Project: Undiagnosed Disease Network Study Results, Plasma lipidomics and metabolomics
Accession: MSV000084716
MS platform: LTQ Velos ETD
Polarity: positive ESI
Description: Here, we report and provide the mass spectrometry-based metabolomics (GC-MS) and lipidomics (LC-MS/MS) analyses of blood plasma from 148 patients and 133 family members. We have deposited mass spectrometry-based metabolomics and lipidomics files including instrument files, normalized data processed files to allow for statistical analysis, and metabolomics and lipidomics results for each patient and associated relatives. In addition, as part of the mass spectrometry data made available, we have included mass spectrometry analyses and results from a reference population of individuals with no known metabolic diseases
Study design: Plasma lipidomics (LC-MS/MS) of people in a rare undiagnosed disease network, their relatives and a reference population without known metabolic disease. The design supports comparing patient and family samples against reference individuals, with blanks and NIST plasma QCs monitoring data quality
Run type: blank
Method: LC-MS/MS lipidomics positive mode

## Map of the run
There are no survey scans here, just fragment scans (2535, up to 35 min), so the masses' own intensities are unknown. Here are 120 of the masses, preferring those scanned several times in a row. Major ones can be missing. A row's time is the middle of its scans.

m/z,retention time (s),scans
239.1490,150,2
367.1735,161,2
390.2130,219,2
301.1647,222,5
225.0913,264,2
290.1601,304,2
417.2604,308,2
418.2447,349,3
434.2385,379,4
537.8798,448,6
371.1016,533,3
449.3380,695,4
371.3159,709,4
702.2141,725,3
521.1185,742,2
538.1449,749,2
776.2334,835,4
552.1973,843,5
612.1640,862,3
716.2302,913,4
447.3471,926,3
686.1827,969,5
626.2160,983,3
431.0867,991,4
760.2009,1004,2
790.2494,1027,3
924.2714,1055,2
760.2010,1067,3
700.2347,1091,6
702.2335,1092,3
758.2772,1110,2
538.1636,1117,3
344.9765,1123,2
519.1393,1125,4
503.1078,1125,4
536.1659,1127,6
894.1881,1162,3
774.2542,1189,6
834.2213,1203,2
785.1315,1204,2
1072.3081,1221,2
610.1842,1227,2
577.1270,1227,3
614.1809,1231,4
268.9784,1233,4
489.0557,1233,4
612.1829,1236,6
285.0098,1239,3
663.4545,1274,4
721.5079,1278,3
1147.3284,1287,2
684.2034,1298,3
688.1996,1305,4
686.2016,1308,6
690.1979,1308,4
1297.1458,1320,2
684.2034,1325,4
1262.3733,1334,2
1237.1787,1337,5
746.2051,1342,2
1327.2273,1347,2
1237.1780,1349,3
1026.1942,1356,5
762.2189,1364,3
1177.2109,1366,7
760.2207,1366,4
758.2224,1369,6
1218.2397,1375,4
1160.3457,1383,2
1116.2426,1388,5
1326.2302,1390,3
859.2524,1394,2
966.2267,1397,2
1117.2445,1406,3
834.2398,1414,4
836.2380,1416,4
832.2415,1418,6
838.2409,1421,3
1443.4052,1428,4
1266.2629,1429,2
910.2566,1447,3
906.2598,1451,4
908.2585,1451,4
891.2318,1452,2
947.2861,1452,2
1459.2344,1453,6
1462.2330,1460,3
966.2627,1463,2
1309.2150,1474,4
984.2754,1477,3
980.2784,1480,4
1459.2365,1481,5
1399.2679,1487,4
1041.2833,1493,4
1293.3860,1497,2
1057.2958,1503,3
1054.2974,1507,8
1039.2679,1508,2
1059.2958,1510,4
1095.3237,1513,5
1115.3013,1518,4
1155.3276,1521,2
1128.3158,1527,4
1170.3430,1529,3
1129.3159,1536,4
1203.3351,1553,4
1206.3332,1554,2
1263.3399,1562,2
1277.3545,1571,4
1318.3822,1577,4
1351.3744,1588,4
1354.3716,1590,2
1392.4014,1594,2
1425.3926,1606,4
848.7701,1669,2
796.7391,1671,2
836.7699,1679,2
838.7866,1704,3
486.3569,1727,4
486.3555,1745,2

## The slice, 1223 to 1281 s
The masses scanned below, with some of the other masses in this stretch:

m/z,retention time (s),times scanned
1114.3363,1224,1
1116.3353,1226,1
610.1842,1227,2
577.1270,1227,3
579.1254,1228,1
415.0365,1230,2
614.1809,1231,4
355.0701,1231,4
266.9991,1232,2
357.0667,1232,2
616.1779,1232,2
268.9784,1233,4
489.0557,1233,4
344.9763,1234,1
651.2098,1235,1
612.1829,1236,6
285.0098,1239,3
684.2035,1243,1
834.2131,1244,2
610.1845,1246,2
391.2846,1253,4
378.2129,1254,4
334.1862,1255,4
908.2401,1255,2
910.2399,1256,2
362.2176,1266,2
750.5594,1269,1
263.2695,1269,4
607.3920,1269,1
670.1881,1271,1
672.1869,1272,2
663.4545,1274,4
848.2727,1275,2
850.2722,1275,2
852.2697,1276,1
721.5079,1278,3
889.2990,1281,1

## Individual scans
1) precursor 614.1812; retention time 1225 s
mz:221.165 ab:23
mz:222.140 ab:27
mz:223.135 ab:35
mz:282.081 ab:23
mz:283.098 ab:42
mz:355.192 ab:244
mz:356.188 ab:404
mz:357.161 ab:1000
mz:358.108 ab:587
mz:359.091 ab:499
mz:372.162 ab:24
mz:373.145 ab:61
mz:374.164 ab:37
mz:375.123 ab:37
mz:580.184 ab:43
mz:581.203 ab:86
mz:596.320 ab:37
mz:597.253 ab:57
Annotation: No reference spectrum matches. Candidate ion formulas, none certain: C29H32N3O10S+ 0.14.

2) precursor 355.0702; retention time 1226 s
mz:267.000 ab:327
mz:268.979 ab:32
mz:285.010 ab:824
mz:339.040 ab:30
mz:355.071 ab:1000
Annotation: Likely siloxane background ion.

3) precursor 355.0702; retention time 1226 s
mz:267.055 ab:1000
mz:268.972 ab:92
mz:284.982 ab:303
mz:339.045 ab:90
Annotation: Likely siloxane background ion. A better scan would help confirm this.

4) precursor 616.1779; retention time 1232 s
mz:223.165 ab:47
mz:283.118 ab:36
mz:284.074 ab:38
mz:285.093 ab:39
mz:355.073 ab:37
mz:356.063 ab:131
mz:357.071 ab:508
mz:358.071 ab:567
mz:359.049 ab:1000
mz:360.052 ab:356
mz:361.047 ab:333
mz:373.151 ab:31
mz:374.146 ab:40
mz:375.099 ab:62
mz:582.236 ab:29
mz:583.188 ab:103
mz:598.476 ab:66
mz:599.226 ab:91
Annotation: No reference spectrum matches. Candidate ion formulas, none certain: C28H30N3O13+ 0.28.

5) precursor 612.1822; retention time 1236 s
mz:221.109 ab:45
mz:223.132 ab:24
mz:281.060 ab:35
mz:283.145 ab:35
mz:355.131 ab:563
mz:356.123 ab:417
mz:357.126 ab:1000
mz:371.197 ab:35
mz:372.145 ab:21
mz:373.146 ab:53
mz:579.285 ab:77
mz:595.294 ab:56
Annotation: Likely siloxane background ion. A better scan would help confirm this.

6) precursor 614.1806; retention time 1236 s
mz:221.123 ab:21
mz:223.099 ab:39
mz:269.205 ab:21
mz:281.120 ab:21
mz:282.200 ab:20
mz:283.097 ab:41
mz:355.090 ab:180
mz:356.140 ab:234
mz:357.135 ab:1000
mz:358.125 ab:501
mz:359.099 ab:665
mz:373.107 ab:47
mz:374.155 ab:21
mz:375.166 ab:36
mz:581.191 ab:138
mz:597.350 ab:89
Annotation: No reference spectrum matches. Candidate ion formulas, none certain: C29H32N3O10S+ 0.09.

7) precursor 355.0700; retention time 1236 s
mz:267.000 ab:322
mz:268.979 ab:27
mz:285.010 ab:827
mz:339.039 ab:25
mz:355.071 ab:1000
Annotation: Likely siloxane background ion.

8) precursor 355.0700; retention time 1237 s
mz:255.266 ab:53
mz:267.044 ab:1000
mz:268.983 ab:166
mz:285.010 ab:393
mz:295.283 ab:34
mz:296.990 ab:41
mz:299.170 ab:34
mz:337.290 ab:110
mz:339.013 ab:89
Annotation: Likely siloxane background ion. A better scan would help confirm this.

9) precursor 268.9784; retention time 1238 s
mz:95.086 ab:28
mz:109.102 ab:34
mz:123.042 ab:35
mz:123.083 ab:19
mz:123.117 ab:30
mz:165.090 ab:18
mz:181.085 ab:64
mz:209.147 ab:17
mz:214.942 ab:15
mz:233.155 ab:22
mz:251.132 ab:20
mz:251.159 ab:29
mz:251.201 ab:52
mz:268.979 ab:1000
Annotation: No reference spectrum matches. No formula scored well.

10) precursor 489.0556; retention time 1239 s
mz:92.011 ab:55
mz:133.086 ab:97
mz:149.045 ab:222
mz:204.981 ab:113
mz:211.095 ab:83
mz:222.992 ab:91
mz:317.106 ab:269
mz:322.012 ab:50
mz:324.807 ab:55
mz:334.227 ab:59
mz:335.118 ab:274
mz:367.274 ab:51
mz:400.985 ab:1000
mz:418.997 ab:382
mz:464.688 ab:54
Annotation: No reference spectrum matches. No formula scored well. Low-mass fragments fit 149.045 C5H9O5+, 133.086 C6H13O3+.

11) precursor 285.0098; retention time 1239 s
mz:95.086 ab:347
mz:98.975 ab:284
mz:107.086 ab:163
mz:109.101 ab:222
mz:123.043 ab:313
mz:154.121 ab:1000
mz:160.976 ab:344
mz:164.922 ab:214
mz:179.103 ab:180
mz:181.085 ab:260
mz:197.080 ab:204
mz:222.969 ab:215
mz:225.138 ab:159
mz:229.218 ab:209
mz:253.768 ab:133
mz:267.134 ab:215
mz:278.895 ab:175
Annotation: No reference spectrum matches. No formula scored well.

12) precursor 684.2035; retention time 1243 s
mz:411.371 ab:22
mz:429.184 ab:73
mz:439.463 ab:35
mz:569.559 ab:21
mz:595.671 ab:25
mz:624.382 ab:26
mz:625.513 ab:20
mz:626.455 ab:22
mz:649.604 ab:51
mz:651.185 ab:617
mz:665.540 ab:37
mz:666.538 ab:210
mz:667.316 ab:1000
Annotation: Likely siloxane background ion. A better scan would help confirm this.

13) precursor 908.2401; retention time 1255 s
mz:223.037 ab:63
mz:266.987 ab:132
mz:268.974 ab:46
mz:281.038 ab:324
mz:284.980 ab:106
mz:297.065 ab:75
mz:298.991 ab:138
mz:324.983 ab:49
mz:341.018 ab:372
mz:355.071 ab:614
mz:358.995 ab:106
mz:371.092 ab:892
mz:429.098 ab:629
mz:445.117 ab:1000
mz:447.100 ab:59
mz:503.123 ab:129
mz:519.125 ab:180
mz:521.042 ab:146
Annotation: Likely siloxane background ion. A better scan would help confirm this.

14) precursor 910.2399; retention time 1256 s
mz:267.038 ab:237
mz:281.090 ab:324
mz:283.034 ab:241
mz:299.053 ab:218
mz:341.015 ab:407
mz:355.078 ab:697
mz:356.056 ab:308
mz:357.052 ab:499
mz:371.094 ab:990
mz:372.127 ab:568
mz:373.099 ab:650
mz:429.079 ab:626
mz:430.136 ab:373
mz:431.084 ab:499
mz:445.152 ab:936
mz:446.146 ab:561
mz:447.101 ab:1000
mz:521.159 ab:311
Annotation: Likely siloxane background ion. A better scan would help confirm this.

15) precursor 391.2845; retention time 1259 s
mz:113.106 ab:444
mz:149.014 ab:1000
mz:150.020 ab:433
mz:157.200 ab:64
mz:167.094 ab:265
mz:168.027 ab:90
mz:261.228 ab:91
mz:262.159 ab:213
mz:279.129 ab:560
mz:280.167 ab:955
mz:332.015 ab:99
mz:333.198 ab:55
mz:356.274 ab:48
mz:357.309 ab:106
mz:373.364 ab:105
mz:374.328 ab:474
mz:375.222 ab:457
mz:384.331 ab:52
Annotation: Ion formula probably C24H39O4+. A better scan would help confirm this. Some main peaks are unassigned, so the spectrum may be mixed.

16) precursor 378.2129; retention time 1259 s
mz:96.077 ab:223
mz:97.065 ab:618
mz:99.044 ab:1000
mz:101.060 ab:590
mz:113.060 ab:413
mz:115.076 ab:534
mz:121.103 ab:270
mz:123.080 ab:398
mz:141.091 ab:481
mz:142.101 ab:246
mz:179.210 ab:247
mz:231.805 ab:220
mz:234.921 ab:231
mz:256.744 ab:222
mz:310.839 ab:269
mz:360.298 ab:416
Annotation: Ion formula probably C17H32NO8+. A better scan would help confirm this.
Annotated peaks:
  97.065 C6H9O+
  99.044 C5H7O2+
  101.060 C5H9O2+
  113.060 C6H9O2+
  115.076 C6H11O2+
  123.080 C8H11O+
  141.091 C8H13O2+

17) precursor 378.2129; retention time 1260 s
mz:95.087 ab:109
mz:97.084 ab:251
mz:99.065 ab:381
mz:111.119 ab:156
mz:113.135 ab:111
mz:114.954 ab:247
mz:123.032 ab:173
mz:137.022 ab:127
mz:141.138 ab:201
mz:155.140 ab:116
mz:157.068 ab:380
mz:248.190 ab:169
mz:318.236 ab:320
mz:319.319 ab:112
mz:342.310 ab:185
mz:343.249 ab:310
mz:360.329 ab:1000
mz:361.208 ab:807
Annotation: Ion formula probably C17H32NO8+. A better scan would help confirm this.

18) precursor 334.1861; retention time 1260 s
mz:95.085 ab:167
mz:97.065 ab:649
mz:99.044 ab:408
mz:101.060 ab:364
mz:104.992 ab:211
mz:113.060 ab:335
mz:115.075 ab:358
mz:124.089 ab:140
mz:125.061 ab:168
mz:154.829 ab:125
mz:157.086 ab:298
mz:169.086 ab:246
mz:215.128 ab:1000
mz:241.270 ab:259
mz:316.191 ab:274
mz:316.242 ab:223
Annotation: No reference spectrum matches. Candidate ion formulas, none certain: C15H28NO7+ 0.55. If C15H28NO7+: fragments: 215.128 C11H19O4+, 169.086 C9H13O3+, 157.086 C8H13O3+, 125.061 C7H9O2+, 115.075 C6H11O2+, 113.060 C6H9O2+, 101.060 C5H9O2+, 99.044 C5H7O2+, 97.065 C6H9O+, 95.085 C7H11+.

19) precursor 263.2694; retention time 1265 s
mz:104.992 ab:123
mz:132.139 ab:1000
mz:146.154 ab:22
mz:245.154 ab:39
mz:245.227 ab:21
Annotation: Ion formula probably C14H35N2O2+.
Annotated peaks:
  132.139 C7H18NO+

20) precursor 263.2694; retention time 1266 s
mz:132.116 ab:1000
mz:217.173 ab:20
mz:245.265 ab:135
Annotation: Ion formula probably C14H35N2O2+. A better scan would help confirm this.

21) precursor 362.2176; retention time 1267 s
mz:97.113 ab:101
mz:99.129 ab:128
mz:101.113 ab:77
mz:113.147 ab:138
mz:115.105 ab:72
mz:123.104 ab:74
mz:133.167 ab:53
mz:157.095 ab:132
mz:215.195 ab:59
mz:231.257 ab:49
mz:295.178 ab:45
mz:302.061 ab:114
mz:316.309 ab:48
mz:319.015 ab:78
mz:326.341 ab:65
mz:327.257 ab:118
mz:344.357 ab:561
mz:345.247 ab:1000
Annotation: Composition C17H32NO7+; not identified further. A better scan would help confirm this.

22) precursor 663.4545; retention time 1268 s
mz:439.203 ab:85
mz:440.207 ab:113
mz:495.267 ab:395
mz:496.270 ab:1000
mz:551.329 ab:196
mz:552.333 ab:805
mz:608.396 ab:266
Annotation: Likely Tris(2,4-di-tert-butylphenyl)phosphate, CC(C)(C)c1ccc(OP(=O)(Oc2ccc(C(C)(C)C)cc2C(C)(C)C)Oc2ccc(C(C)(C)C)cc2C(C)(C)C)c(C(C)(C)C)c1 (C42H63O4P, [M+H]+).

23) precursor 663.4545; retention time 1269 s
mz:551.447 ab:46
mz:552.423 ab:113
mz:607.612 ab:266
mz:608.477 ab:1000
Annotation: Composition C42H64O4P+; not identified further. A better scan would help confirm this.

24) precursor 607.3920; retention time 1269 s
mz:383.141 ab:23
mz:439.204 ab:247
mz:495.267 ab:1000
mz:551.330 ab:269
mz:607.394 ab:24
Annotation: C38H56O4P+; most likely C38H55O4P as [M+H]+. No structure assigned. Class: Organic phosphoric acids and derivatives.
Annotated peaks:
  439.204 C26H32O4P+
  495.267 C30H40O4P+
  551.330 C34H48O4P+ (loss of C4H8)
  607.394 C38H56O4P+ (precursor)
Candidates for C38H55O4P [M+H]+, with the chance of each:
  CC(C)(C)c1ccc(OP(=O)(Oc2ccc(C(C)(C)C)cc2C(C)(C)C)Oc2ccc(C(C)(C)C)cc2C(C)(C)C)cc1 (in silico), p=16%
  (2-tert-butylphenyl) bis(2,4-ditert-butylphenyl) phosphate, CC(C)(C)c1ccc(OP(=O)(Oc2ccccc2C(C)(C)C)Oc2ccc(C(C)(C)C)cc2C(C)(C)C)c(C(C)(C)C)c1, p=4%
  none of these, p=80%

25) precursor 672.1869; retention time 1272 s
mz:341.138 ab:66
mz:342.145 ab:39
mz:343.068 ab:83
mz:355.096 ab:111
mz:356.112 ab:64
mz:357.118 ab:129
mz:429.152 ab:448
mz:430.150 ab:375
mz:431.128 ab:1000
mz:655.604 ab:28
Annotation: Tentatively Cc1c2c(nn1C)CSCc1cc(n(C)n1)CSc1cc(c3ccccc3c1)OCCCc1c(C(=O)O)n(C)c3c-2c(Cl)ccc13 (C35H34ClN5O3S2, [M+H]+).
Candidates for C35H34ClN5O3S2 [M+H]+, with the chance of each:
  Cc1c2c(nn1C)CSCc1cc(n(C)n1)CSc1cc(c3ccccc3c1)OCCCc1c(C(=O)O)n(C)c3c-2c(Cl)ccc13, p=67%
  none of these, p=33%

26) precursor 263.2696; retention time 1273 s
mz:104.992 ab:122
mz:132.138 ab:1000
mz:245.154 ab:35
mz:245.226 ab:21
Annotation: Ion formula probably C14H35N2O2+.
Annotated peaks:
  132.138 C7H18NO+

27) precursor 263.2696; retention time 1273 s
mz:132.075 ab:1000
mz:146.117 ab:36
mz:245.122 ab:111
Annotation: Ion formula probably C14H35N2O2+. A better scan would help confirm this. Some main peaks are unassigned, so the spectrum may be mixed.

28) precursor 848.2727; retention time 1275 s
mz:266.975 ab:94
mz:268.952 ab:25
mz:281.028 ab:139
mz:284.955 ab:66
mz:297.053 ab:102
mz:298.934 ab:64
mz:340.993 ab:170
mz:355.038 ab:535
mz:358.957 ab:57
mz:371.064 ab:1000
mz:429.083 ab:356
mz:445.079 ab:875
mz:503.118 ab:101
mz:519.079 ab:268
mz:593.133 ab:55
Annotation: Likely siloxane background ion. A better scan would help confirm this.

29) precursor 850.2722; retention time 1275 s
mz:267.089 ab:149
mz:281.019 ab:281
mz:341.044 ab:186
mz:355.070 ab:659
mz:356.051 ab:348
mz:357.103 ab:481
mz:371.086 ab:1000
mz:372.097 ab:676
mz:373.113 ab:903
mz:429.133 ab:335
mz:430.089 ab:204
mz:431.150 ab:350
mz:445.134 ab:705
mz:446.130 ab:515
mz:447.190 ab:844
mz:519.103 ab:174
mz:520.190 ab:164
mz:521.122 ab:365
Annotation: Likely siloxane background ion. A better scan would help confirm this.

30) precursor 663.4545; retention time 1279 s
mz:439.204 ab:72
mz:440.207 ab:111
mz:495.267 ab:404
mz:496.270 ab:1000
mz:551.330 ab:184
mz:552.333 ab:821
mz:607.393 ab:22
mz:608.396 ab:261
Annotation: Likely Tris(2,4-di-tert-butylphenyl)phosphate, CC(C)(C)c1ccc(OP(=O)(Oc2ccc(C(C)(C)C)cc2C(C)(C)C)Oc2ccc(C(C)(C)C)cc2C(C)(C)C)c(C(C)(C)C)c1 (C42H63O4P, [M+H]+).

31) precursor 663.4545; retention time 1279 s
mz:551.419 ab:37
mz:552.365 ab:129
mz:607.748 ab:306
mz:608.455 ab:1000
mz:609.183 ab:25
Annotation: Composition C42H64O4P+; not identified further. A better scan would help confirm this. Some main peaks are unassigned, so the spectrum may be mixed.

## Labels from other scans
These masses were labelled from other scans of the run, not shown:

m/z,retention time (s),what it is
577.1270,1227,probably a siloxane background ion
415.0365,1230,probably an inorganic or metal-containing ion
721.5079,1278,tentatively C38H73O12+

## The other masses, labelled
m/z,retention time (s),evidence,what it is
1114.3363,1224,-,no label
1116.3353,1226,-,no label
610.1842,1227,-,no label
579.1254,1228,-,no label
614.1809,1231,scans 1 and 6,no label
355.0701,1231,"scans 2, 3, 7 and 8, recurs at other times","probably a siloxane background ion (perhaps background, or a peak's tail)"
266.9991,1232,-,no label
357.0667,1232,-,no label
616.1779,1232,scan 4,no label
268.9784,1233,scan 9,no label
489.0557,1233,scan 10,no label
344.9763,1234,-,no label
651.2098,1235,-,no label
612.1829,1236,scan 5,probably a siloxane background ion
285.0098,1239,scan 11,no label
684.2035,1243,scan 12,probably a siloxane background ion
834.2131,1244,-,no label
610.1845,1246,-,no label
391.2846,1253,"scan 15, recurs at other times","tentatively C24H39O4+ (the spectrum may be mixed) (perhaps background, or a peak's tail)"
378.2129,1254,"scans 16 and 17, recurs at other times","tentatively C17H32NO8+ (perhaps background, or a peak's tail)"
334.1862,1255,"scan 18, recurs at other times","no label (perhaps background, or a peak's tail)"
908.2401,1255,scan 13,probably a siloxane background ion
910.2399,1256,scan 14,probably a siloxane background ion
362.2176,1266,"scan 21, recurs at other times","probably C17H32NO7+ (perhaps background, or a peak's tail)"
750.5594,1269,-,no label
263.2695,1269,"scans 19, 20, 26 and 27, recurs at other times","tentatively C14H35N2O2+ (perhaps background, or a peak's tail)"
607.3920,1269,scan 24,probably C38H55O4P [M+H]+
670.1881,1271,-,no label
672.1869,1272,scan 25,"tentatively Cc1c2c(nn1C)CSCc1cc(n(C)n1)CSc1cc(c3ccccc3c1)OCCCc1c(C(=O)O)n(C)c3c-2c(Cl)ccc13, C35H34ClN5O3S2 [M+H]+"
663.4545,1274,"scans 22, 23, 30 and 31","likely Tris(2,4-di-tert-butylphenyl)phosphate, C42H63O4P [M+H]+, usually a lab contaminant"
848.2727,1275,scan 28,probably a siloxane background ion
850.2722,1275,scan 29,probably a siloxane background ion
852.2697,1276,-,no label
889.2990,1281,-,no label